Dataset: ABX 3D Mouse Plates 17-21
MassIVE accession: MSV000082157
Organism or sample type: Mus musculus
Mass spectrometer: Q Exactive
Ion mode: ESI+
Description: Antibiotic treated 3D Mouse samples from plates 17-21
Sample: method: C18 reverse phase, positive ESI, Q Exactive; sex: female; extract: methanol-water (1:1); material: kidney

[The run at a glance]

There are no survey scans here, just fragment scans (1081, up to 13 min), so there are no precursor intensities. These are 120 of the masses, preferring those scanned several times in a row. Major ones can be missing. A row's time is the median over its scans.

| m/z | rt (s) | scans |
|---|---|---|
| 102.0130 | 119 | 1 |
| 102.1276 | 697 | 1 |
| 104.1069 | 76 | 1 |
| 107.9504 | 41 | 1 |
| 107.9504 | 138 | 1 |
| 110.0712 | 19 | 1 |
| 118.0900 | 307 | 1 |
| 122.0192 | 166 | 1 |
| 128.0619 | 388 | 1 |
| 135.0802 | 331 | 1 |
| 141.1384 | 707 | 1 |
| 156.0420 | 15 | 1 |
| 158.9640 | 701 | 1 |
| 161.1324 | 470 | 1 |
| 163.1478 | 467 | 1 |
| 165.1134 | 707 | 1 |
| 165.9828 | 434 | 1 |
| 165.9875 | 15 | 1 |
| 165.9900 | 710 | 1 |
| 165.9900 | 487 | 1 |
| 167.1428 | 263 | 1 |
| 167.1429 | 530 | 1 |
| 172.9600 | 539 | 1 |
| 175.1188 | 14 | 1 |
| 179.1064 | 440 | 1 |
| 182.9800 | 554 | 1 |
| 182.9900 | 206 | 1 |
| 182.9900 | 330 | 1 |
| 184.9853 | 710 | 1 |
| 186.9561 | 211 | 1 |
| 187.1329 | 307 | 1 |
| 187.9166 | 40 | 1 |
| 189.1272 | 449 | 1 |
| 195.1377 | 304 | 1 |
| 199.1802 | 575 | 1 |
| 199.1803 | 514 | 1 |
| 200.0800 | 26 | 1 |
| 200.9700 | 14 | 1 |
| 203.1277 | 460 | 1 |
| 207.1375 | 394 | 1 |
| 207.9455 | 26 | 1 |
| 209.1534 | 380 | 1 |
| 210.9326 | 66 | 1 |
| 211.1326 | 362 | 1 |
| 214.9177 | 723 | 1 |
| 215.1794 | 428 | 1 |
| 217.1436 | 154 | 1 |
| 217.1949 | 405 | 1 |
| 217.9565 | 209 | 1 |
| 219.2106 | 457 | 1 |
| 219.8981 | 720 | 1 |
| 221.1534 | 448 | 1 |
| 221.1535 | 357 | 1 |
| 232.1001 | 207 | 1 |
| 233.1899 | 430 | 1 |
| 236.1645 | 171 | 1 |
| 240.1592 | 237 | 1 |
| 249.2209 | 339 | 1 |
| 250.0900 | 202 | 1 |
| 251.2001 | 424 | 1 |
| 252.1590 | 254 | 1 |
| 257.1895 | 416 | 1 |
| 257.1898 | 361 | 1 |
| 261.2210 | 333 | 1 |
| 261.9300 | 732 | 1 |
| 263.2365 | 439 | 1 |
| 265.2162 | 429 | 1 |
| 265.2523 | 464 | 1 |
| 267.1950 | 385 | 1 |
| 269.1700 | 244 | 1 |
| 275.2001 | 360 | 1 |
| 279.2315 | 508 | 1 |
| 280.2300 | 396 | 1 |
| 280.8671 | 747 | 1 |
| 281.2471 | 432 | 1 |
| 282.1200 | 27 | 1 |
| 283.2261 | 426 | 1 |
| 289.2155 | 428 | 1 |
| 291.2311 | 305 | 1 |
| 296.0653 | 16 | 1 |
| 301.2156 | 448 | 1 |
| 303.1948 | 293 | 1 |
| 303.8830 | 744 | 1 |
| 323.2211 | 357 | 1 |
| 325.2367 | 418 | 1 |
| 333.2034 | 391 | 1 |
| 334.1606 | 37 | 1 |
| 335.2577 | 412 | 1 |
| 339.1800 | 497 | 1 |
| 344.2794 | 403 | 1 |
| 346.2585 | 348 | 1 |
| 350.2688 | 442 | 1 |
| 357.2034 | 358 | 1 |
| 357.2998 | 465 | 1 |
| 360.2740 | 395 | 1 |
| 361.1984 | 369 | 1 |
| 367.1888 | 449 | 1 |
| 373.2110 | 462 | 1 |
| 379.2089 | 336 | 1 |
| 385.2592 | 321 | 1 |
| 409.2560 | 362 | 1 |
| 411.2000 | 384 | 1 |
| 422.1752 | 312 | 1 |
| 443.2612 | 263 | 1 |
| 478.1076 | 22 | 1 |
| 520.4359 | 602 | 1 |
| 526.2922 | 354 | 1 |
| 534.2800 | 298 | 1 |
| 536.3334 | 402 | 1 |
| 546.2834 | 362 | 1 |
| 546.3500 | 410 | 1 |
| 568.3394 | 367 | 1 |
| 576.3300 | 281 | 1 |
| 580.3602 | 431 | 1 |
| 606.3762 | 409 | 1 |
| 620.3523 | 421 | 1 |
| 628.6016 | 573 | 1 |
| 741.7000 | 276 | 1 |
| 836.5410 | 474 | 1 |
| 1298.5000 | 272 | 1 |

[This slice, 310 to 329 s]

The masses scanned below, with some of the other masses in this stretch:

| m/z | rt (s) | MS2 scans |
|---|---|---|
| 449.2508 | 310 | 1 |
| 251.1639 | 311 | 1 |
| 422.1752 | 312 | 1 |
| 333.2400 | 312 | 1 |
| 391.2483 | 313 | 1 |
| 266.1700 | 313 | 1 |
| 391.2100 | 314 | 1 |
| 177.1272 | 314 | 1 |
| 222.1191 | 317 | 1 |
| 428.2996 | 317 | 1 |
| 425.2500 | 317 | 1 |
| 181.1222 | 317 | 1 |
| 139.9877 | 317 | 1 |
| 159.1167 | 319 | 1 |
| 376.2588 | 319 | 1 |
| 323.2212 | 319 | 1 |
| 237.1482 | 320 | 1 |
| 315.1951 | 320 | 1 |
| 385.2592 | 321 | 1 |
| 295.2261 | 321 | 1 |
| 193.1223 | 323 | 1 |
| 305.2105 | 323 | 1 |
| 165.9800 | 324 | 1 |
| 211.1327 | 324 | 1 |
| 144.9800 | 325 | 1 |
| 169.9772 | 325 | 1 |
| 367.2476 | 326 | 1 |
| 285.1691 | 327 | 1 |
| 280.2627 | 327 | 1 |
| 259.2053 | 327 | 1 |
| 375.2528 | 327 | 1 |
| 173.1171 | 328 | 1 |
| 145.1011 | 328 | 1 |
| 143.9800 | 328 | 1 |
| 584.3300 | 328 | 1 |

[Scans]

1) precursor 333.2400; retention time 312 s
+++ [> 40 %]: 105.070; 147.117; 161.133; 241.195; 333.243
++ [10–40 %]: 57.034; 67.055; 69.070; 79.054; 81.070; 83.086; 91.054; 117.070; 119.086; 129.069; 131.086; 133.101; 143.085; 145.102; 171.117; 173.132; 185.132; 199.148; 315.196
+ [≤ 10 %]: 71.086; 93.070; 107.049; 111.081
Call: Fragments with one fitting formula: 173.132 C13H17+, 133.101 C10H13+, 131.086 C10H11+, 129.069 C10H9+, 119.086 C9H11+, 117.070 C9H9+, 111.081 C7H11O+, 107.049 C7H7O+, 105.070 C8H9+, 93.070 C7H9+, 91.054 C7H7+, 83.086 C6H11+, 81.070 C6H9+, 79.054 C6H7+, 71.086 C5H11+, 69.070 C5H9+, 67.055 C5H7+, 57.034 C3H5O+. Tentative formulas, best first: C19H34NaO3+ 0.09.

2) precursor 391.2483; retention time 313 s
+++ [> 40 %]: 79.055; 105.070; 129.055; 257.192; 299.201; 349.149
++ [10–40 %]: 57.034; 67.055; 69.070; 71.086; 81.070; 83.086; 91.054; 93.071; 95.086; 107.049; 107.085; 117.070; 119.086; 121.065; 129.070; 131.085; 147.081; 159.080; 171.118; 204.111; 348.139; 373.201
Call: Ion formula probably C23H35O5+.
Peaks:
- 299.201 = C20H27O2+ (C3H8O3 lost)
- 159.080 = C11H11O+
- 147.081 = C10H11O+
- 131.085 = C10H11+
- 129.070 = C10H9+
- 129.055 = C6H9O3+
- 121.065 = C8H9O+
- 119.086 = C9H11+
- 117.070 = C9H9+
- 107.085 = C8H11+
- 107.049 = C7H7O+
- 105.070 = C8H9+
- 95.086 = C7H11+
- 93.071 = C7H9+
- 91.054 = C7H7+
- 83.086 = C6H11+
- 81.070 = C6H9+
- 79.055 = C6H7+
- 71.086 = C5H11+
- 69.070 = C5H9+
- 67.055 = C5H7+
- 57.034 = C3H5O+

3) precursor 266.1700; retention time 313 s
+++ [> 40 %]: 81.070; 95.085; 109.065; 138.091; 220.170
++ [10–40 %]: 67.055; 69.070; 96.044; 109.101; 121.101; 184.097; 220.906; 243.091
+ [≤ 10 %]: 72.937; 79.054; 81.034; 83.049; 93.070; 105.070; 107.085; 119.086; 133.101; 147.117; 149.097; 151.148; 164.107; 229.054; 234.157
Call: Fragments with one fitting formula: 151.148 C11H19+, 147.117 C11H15+, 133.101 C10H13+, 121.101 C9H13+, 119.086 C9H11+, 109.101 C8H13+, 107.085 C8H11+, 105.070 C8H9+, 95.085 C7H11+, 93.070 C7H9+, 81.070 C6H9+, 79.054 C6H7+, 69.070 C5H9+, 67.055 C5H7+.

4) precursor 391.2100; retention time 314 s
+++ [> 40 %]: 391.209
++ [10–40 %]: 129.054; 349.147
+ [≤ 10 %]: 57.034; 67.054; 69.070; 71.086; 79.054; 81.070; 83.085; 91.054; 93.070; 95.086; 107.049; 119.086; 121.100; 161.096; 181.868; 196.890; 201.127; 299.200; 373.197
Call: Ion formula probably C20H32NaO6+. This scan alone may not settle the call.
Peaks:
- 391.209 = C20H32NaO6+ precursor
- 373.197 = C20H30NaO5+ (H2O lost)
- 299.200 = C20H27O2+
- 201.127 = C14H17O+
- 161.096 = C11H13O+
- 129.054 = C6H9O3+
- 121.100 = C9H13+
- 119.086 = C9H11+
- 107.049 = C7H7O+
- 95.086 = C7H11+
- 93.070 = C7H9+
- 91.054 = C7H7+
- 83.085 = C6H11+
- 81.070 = C6H9+
- 79.054 = C6H7+
- 71.086 = C5H11+
- 69.070 = C5H9+
- 67.054 = C5H7+
- 57.034 = C3H5O+

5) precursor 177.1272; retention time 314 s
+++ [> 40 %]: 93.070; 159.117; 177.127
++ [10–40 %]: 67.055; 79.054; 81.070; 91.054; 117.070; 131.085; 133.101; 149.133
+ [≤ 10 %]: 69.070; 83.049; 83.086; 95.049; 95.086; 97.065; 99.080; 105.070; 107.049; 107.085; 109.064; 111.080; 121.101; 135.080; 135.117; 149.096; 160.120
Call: Ion formula C12H17O+; adduct and structure open.
Peaks:
- 177.127 = C12H17O+ precursor
- 159.117 = C12H15+ (H2O lost)
- 149.133 = C11H17+ (CO lost)
- 149.096 = C10H13O+ (C2H4 lost)
- 135.117 = C10H15+ (C2H2O lost)
- 135.080 = C9H11O+ (C3H6 lost)
- 133.101 = C10H13+ (C2H4O lost)
- 131.085 = C10H11+ (C2H6O lost)
- 121.101 = C9H13+ (C3H4O lost)
- 117.070 = C9H9+ (C3H8O lost)
- 111.080 = C7H11O+ (C5H6 lost)
- 109.064 = C7H9O+ (C5H8 lost)
- 107.085 = C8H11+ (C4H6O lost)
- 107.049 = C7H7O+ (C5H10 lost)
- 105.070 = C8H9+ (C4H8O lost)
- 99.080 = C6H11O+ (C6H6 lost)
- 97.065 = C6H9O+ (C6H8 lost)
- 95.086 = C7H11+ (C5H6O lost)
- 95.049 = C6H7O+ (C6H10 lost)
- 93.070 = C7H9+ (C5H8O lost)
- 91.054 = C7H7+ (C5H10O lost)
- 83.086 = C6H11+ (C6H6O lost)
- 83.049 = C5H7O+ (C7H10 lost)
- 81.070 = C6H9+ (C6H8O lost)
- 79.054 = C6H7+ (C6H10O lost)
- 67.055 = C5H7+

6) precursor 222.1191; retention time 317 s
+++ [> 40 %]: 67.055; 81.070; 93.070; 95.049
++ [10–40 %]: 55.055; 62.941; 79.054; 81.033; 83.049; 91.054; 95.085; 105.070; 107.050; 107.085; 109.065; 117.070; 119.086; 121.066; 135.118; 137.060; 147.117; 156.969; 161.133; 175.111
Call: Fragments with one fitting formula: 147.117 C11H15+.

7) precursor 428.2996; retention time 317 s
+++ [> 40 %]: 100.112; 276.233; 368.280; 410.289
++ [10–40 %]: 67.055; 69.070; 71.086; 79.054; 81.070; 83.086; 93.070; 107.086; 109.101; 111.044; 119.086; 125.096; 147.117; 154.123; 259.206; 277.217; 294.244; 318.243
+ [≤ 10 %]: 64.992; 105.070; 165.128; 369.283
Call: Ion formula C23H42NO6+; adduct and structure open.
Peaks:
- 410.289 = C23H40NO5+ (H2O lost)
- 368.280 = C21H38NO4+ (C2H4O2 lost)
- 318.243 = C20H32NO2+
- 277.217 = C18H29O2+
- 165.128 = C11H17O+
- 154.123 = C9H16NO+
- 147.117 = C11H15+
- 125.096 = C8H13O+
- 119.086 = C9H11+
- 111.044 = C6H7O2+
- 109.101 = C8H13+
- 107.086 = C8H11+
- 105.070 = C8H9+
- 100.112 = C6H14N+
- 93.070 = C7H9+
- 83.086 = C6H11+
- 81.070 = C6H9+
- 79.054 = C6H7+
- 71.086 = C5H11+
- 69.070 = C5H9+
- 67.055 = C5H7+

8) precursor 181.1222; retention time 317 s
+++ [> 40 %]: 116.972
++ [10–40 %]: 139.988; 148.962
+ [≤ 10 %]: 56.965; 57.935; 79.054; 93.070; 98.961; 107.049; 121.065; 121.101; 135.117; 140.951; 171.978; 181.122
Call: Ion formula probably C11H17O2+. Another ion of the same compound would help confirm this. Much of the strong signal is not assigned to this ion.

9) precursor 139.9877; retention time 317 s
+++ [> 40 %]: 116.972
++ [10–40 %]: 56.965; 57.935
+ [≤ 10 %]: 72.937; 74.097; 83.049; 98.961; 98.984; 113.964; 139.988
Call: Likely inorganic or metal-containing ion.

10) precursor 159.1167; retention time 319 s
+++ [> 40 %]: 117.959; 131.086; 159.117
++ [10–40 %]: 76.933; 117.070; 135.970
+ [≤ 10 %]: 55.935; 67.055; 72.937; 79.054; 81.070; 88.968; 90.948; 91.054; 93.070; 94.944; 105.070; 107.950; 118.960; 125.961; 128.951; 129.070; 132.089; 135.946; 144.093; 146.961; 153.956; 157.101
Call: Ion formula C12H15+; adduct and structure open.

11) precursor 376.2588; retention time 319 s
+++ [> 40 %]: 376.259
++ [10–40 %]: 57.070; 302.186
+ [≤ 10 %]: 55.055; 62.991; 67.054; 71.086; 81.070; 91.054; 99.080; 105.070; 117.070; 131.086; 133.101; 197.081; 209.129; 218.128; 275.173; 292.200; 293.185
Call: [M+H]+ of C21H33N3O3, probably CC(C)(C)C(=O)Nc1cc(NC(=O)C(C)(C)C)cc(NC(=O)C(C)(C)C)c1. Class: Benzene and substituted derivatives.
Chance of each structure for C21H33N3O3 [M+H]+:
- CC(C)(C)C(=O)Nc1cc(NC(=O)C(C)(C)C)cc(NC(=O)C(C)(C)C)c1: 0.71
- other: 0.29
Peaks:
- 376.259 = C21H34N3O3+ precursor
- 302.186 = C17H24N3O2+ (C4H10O lost)
- 293.185 = C16H25N2O3+ (C5H9N lost)
- 218.128 = C12H16N3O+
- 133.101 = C10H13+
- 131.086 = C10H11+
- 117.070 = C9H9+
- 105.070 = C8H9+
- 99.080 = C6H11O+
- 91.054 = C7H7+
- 81.070 = C6H9+
- 71.086 = C5H11+
- 67.054 = C5H7+
- 57.070 = C4H9+ (piece *C(C)(C)C)
- 55.055 = C4H7+

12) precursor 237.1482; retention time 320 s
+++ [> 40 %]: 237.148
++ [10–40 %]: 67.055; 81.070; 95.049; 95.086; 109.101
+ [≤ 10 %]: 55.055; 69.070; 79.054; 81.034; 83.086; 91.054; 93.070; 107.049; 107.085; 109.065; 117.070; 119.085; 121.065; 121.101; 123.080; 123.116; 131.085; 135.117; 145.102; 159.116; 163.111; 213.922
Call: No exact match. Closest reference: FA 18:3;O2 ([M+H-H2O]+ 293.2111), shifted by -56.0626 (-C4H8). Ion formula C14H21O3+. The link is tentative.
Peaks:
- 237.148 = C14H21O3+ precursor
- 163.111 = C11H15O+ (C3H6O2 lost)
- 159.116 = C12H15+ (C2H6O3 lost)
- 145.102 = C11H13+ (C3H8O3 lost)
- 135.117 = C10H15+
- 131.085 = C10H11+
- 123.080 = C8H11O+
- 121.101 = C9H13+
- 121.065 = C8H9O+
- 119.085 = C9H11+
- 117.070 = C9H9+
- 109.101 = C8H13+
- 109.065 = C7H9O+
- 107.085 = C8H11+
- 107.049 = C7H7O+
- 95.086 = C7H11+
- 95.049 = C6H7O+
- 93.070 = C7H9+
- 91.054 = C7H7+
- 83.086 = C6H11+
- 81.070 = C6H9+
- 81.034 = C5H5O+
- 79.054 = C6H7+
- 69.070 = C5H9+
- 67.055 = C5H7+
- 55.055 = C4H7+

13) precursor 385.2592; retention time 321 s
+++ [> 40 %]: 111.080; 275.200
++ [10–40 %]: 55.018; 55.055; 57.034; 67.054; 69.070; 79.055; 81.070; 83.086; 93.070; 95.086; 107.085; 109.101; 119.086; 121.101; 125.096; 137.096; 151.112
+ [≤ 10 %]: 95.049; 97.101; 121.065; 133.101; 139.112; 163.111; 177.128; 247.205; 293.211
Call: C21H37O6+; most likely C21H36O6 as [M+H]+. No structure assigned.
Peaks:
- 293.211 = C18H29O3+ (C3H8O3 lost)
- 275.200 = C18H27O2+
- 247.205 = C17H27O+
- 177.128 = C12H17O+
- 163.111 = C11H15O+
- 151.112 = C10H15O+
- 139.112 = C9H15O+
- 137.096 = C9H13O+
- 133.101 = C10H13+
- 125.096 = C8H13O+
- 121.101 = C9H13+
- 121.065 = C8H9O+
- 119.086 = C9H11+
- 111.080 = C7H11O+
- 109.101 = C8H13+
- 107.085 = C8H11+
- 97.101 = C7H13+
- 95.086 = C7H11+
- 95.049 = C6H7O+
- 93.070 = C7H9+
- 83.086 = C6H11+
- 81.070 = C6H9+
- 79.055 = C6H7+
- 69.070 = C5H9+
- 67.054 = C5H7+
- 57.034 = C3H5O+
- 55.055 = C4H7+
- 55.018 = C3H3O+

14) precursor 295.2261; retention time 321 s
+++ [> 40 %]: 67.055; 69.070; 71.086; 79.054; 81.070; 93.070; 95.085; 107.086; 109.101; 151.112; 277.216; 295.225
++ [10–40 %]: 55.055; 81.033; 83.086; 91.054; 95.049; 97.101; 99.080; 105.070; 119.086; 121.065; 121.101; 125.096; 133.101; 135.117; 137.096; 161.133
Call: C18H31O3+; most likely C18H30O3 as [M+H]+. No structure assigned. Class: Fatty Acyls.
Peaks:
- 295.225 = C18H31O3+ precursor
- 277.216 = C18H29O2+ (H2O lost)
- 161.133 = C12H17+
- 151.112 = C10H15O+
- 137.096 = C9H13O+
- 135.117 = C10H15+
- 133.101 = C10H13+
- 125.096 = C8H13O+
- 121.101 = C9H13+
- 121.065 = C8H9O+
- 119.086 = C9H11+
- 109.101 = C8H13+
- 107.086 = C8H11+
- 105.070 = C8H9+
- 99.080 = C6H11O+
- 97.101 = C7H13+
- 95.085 = C7H11+
- 95.049 = C6H7O+
- 93.070 = C7H9+
- 91.054 = C7H7+
- 83.086 = C6H11+
- 81.070 = C6H9+
- 81.033 = C5H5O+
- 79.054 = C6H7+
- 71.086 = C5H11+
- 69.070 = C5H9+
- 67.055 = C5H7+
- 55.055 = C4H7+

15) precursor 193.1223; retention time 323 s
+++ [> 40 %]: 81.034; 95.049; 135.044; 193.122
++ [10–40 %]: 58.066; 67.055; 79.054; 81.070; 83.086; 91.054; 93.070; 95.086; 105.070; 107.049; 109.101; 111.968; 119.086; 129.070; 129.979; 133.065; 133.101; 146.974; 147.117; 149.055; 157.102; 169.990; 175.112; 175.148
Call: Ion formula C12H17O2+; adduct and structure open.
Peaks:
- 193.122 = C12H17O2+ precursor
- 175.112 = C12H15O+ (H2O lost)
- 157.102 = C12H13+ (2 H2O lost)
- 147.117 = C11H15+ (CH2O2 lost)
- 135.044 = C8H7O2+ (C4H10 lost)
- 133.101 = C10H13+ (C2H4O2 lost)
- 133.065 = C9H9O+ (C3H8O lost)
- 129.070 = C10H9+
- 119.086 = C9H11+ (C3H6O2 lost)
- 109.101 = C8H13+ (C4H4O2 lost)
- 107.049 = C7H7O+ (C5H10O lost)
- 105.070 = C8H9+ (C4H8O2 lost)
- 95.086 = C7H11+ (C5H6O2 lost)
- 95.049 = C6H7O+ (C6H10O lost)
- 93.070 = C7H9+
- 91.054 = C7H7+
- 83.086 = C6H11+
- 81.070 = C6H9+
- 81.034 = C5H5O+
- 79.054 = C6H7+
- 67.055 = C5H7+

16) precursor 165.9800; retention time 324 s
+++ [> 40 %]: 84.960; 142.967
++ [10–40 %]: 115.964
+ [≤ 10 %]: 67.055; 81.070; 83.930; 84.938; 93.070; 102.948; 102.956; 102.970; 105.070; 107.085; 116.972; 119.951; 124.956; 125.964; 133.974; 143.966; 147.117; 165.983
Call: Likely inorganic or metal-containing ion.

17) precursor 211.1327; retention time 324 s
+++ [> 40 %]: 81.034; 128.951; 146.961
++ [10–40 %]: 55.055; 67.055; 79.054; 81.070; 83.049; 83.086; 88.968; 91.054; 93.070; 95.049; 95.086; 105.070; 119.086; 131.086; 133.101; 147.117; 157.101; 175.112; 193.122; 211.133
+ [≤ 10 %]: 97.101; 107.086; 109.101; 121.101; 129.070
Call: C12H19O3+; most likely C12H18O3 as [M+H]+. No structure assigned.
Chance of each structure for C12H18O3 [M+H]+:
- 2-furan-octanoic acid, O=C(O)CCCCCCCc1ccco1: 0.44
- other: 0.56
Peaks:
- 211.133 = C12H19O3+ precursor
- 193.122 = C12H17O2+ (H2O lost)
- 175.112 = C12H15O+ (2 H2O lost)
- 157.101 = C12H13+ (3 H2O lost)
- 147.117 = C11H15+ (CH2O2 + H2O lost)
- 133.101 = C10H13+ (C2H6O3 lost)
- 131.086 = C10H11+
- 129.070 = C10H9+
- 121.101 = C9H13+ (C3H6O3 lost)
- 119.086 = C9H11+ (C3H8O3 lost)
- 109.101 = C8H13+
- 107.086 = C8H11+
- 105.070 = C8H9+
- 97.101 = C7H13+
- 95.086 = C7H11+
- 95.049 = C6H7O+
- 93.070 = C7H9+
- 91.054 = C7H7+
- 83.086 = C6H11+
- 83.049 = C5H7O+
- 81.070 = C6H9+
- 81.034 = C5H5O+
- 79.054 = C6H7+
- 67.055 = C5H7+
- 55.055 = C4H7+

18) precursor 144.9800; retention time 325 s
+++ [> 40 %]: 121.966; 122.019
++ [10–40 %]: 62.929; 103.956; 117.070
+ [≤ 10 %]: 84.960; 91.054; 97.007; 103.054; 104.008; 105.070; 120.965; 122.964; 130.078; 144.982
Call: Likely inorganic or metal-containing ion.

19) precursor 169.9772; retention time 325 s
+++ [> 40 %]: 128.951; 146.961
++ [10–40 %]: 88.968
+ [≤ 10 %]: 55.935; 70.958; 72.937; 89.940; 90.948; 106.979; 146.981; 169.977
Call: Likely inorganic or metal-containing ion.

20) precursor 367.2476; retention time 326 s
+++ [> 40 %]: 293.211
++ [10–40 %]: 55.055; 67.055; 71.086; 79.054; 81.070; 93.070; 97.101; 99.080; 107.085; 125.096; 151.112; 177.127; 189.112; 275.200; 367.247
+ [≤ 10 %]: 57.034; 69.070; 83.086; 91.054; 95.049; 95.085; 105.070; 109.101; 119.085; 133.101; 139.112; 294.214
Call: Appears at about the same time as scan 13, and the two masses fit one molecule, C21H36O6, as [M+H]+ there and [M+H-H2O]+ here. The ion is then C21H35O5+.
Peaks:
- 367.247 = C21H35O5+ precursor
- 293.211 = C18H29O3+ (C3H6O2 lost)
- 275.200 = C18H27O2+ (C3H8O3 lost)
- 189.112 = C9H17O4+
- 177.127 = C12H17O+
- 151.112 = C10H15O+
- 139.112 = C9H15O+
- 133.101 = C10H13+
- 125.096 = C8H13O+
- 119.085 = C9H11+
- 109.101 = C8H13+
- 107.085 = C8H11+
- 105.070 = C8H9+
- 99.080 = C6H11O+
- 97.101 = C7H13+
- 95.085 = C7H11+
- 95.049 = C6H7O+
- 93.070 = C7H9+
- 91.054 = C7H7+
- 83.086 = C6H11+
- 81.070 = C6H9+
- 79.054 = C6H7+
- 71.086 = C5H11+
- 69.070 = C5H9+
- 67.055 = C5H7+
- 57.034 = C3H5O+
- 55.055 = C4H7+

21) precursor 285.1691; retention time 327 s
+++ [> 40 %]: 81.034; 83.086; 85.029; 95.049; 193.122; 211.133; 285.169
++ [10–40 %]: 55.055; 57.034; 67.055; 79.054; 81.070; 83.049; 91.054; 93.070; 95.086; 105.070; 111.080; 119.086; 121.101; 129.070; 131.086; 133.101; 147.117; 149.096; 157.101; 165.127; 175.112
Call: C15H25O5+; most likely C15H24O5 as [M+H]+. No structure assigned. Class: Fatty Acyls.
Chance of each structure for C15H24O5 [M+H]+:
- O=C(CCCCCCCc1ccco1)OCC(O)CO (in silico): 0.11
- CCC=CCC1C(=O)CCC1CC(=O)OCC(O)CO: 0.10
- other: 0.79
Peaks:
- 285.169 = C15H25O5+ precursor
- 211.133 = C12H19O3+ (C3H6O2 lost)
- 193.122 = C12H17O2+ (C3H8O3 lost)
- 175.112 = C12H15O+
- 165.127 = C11H17O+
- 157.101 = C12H13+
- 149.096 = C10H13O+
- 147.117 = C11H15+
- 133.101 = C10H13+
- 131.086 = C10H11+
- 129.070 = C10H9+
- 121.101 = C9H13+
- 119.086 = C9H11+
- 111.080 = C7H11O+
- 105.070 = C8H9+
- 95.086 = C7H11+
- 95.049 = C6H7O+
- 93.070 = C7H9+
- 91.054 = C7H7+
- 85.029 = C4H5O2+
- 83.086 = C6H11+
- 83.049 = C5H7O+
- 81.070 = C6H9+
- 81.034 = C5H5O+
- 79.054 = C6H7+
- 67.055 = C5H7+
- 57.034 = C3H5O+
- 55.055 = C4H7+

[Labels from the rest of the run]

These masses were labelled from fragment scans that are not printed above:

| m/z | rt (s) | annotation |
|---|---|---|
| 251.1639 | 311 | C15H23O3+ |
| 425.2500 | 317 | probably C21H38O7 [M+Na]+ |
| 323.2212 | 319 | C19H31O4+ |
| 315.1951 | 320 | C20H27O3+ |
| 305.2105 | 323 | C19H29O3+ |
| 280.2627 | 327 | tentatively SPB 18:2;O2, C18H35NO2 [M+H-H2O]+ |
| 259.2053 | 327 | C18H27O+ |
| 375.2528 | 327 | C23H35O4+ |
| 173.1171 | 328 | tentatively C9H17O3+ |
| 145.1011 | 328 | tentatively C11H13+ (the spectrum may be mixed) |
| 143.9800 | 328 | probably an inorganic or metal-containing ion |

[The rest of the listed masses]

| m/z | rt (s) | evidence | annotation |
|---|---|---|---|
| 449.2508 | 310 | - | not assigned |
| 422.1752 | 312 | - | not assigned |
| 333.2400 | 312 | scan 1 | not assigned |
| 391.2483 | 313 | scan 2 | tentatively C23H35O5+ |
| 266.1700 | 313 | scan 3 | not assigned |
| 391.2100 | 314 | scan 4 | tentatively C20H32NaO6+ |
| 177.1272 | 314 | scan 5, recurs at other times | C12H17O+ (perhaps background, or a peak's tail) |
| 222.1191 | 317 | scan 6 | not assigned |
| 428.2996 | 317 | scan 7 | C23H42NO6+ |
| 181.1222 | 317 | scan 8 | tentatively C11H17O2+ (the spectrum may be mixed) |
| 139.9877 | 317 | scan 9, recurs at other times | probably an inorganic or metal-containing ion (perhaps background, or a peak's tail) |
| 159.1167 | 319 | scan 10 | probably C12H15+ |
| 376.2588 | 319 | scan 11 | likely CC(C)(C)C(=O)Nc1cc(NC(=O)C(C)(C)C)cc(NC(=O)C(C)(C)C)c1, C21H33N3O3 [M+H]+, usually a lab contaminant |
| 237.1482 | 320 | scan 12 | C14H21O3+ |
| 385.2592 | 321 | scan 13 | probably C21H36O6 [M+H]+ |
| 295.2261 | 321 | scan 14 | probably C18H30O3 [M+H]+ |
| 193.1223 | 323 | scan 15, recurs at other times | C12H17O2+ (perhaps background, or a peak's tail) |
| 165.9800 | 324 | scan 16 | probably an inorganic or metal-containing ion |
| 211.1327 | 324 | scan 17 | probably C12H18O3 [M+H]+ |
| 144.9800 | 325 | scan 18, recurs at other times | probably an inorganic or metal-containing ion (perhaps background, or a peak's tail) |
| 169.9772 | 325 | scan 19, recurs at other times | probably an inorganic or metal-containing ion (perhaps background, or a peak's tail) |
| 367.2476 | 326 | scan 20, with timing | probably [M+H-H2O]+ of the molecule that gives 385.2592 (C21H36O6) |
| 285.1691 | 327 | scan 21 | probably C15H24O5 [M+H]+ |
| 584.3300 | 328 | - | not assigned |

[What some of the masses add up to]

- At 321 s, 2 masses probably come from one molecule, C21H36O6: 385.2592 [M+H]+ and 367.2476 [M+H-H2O]+.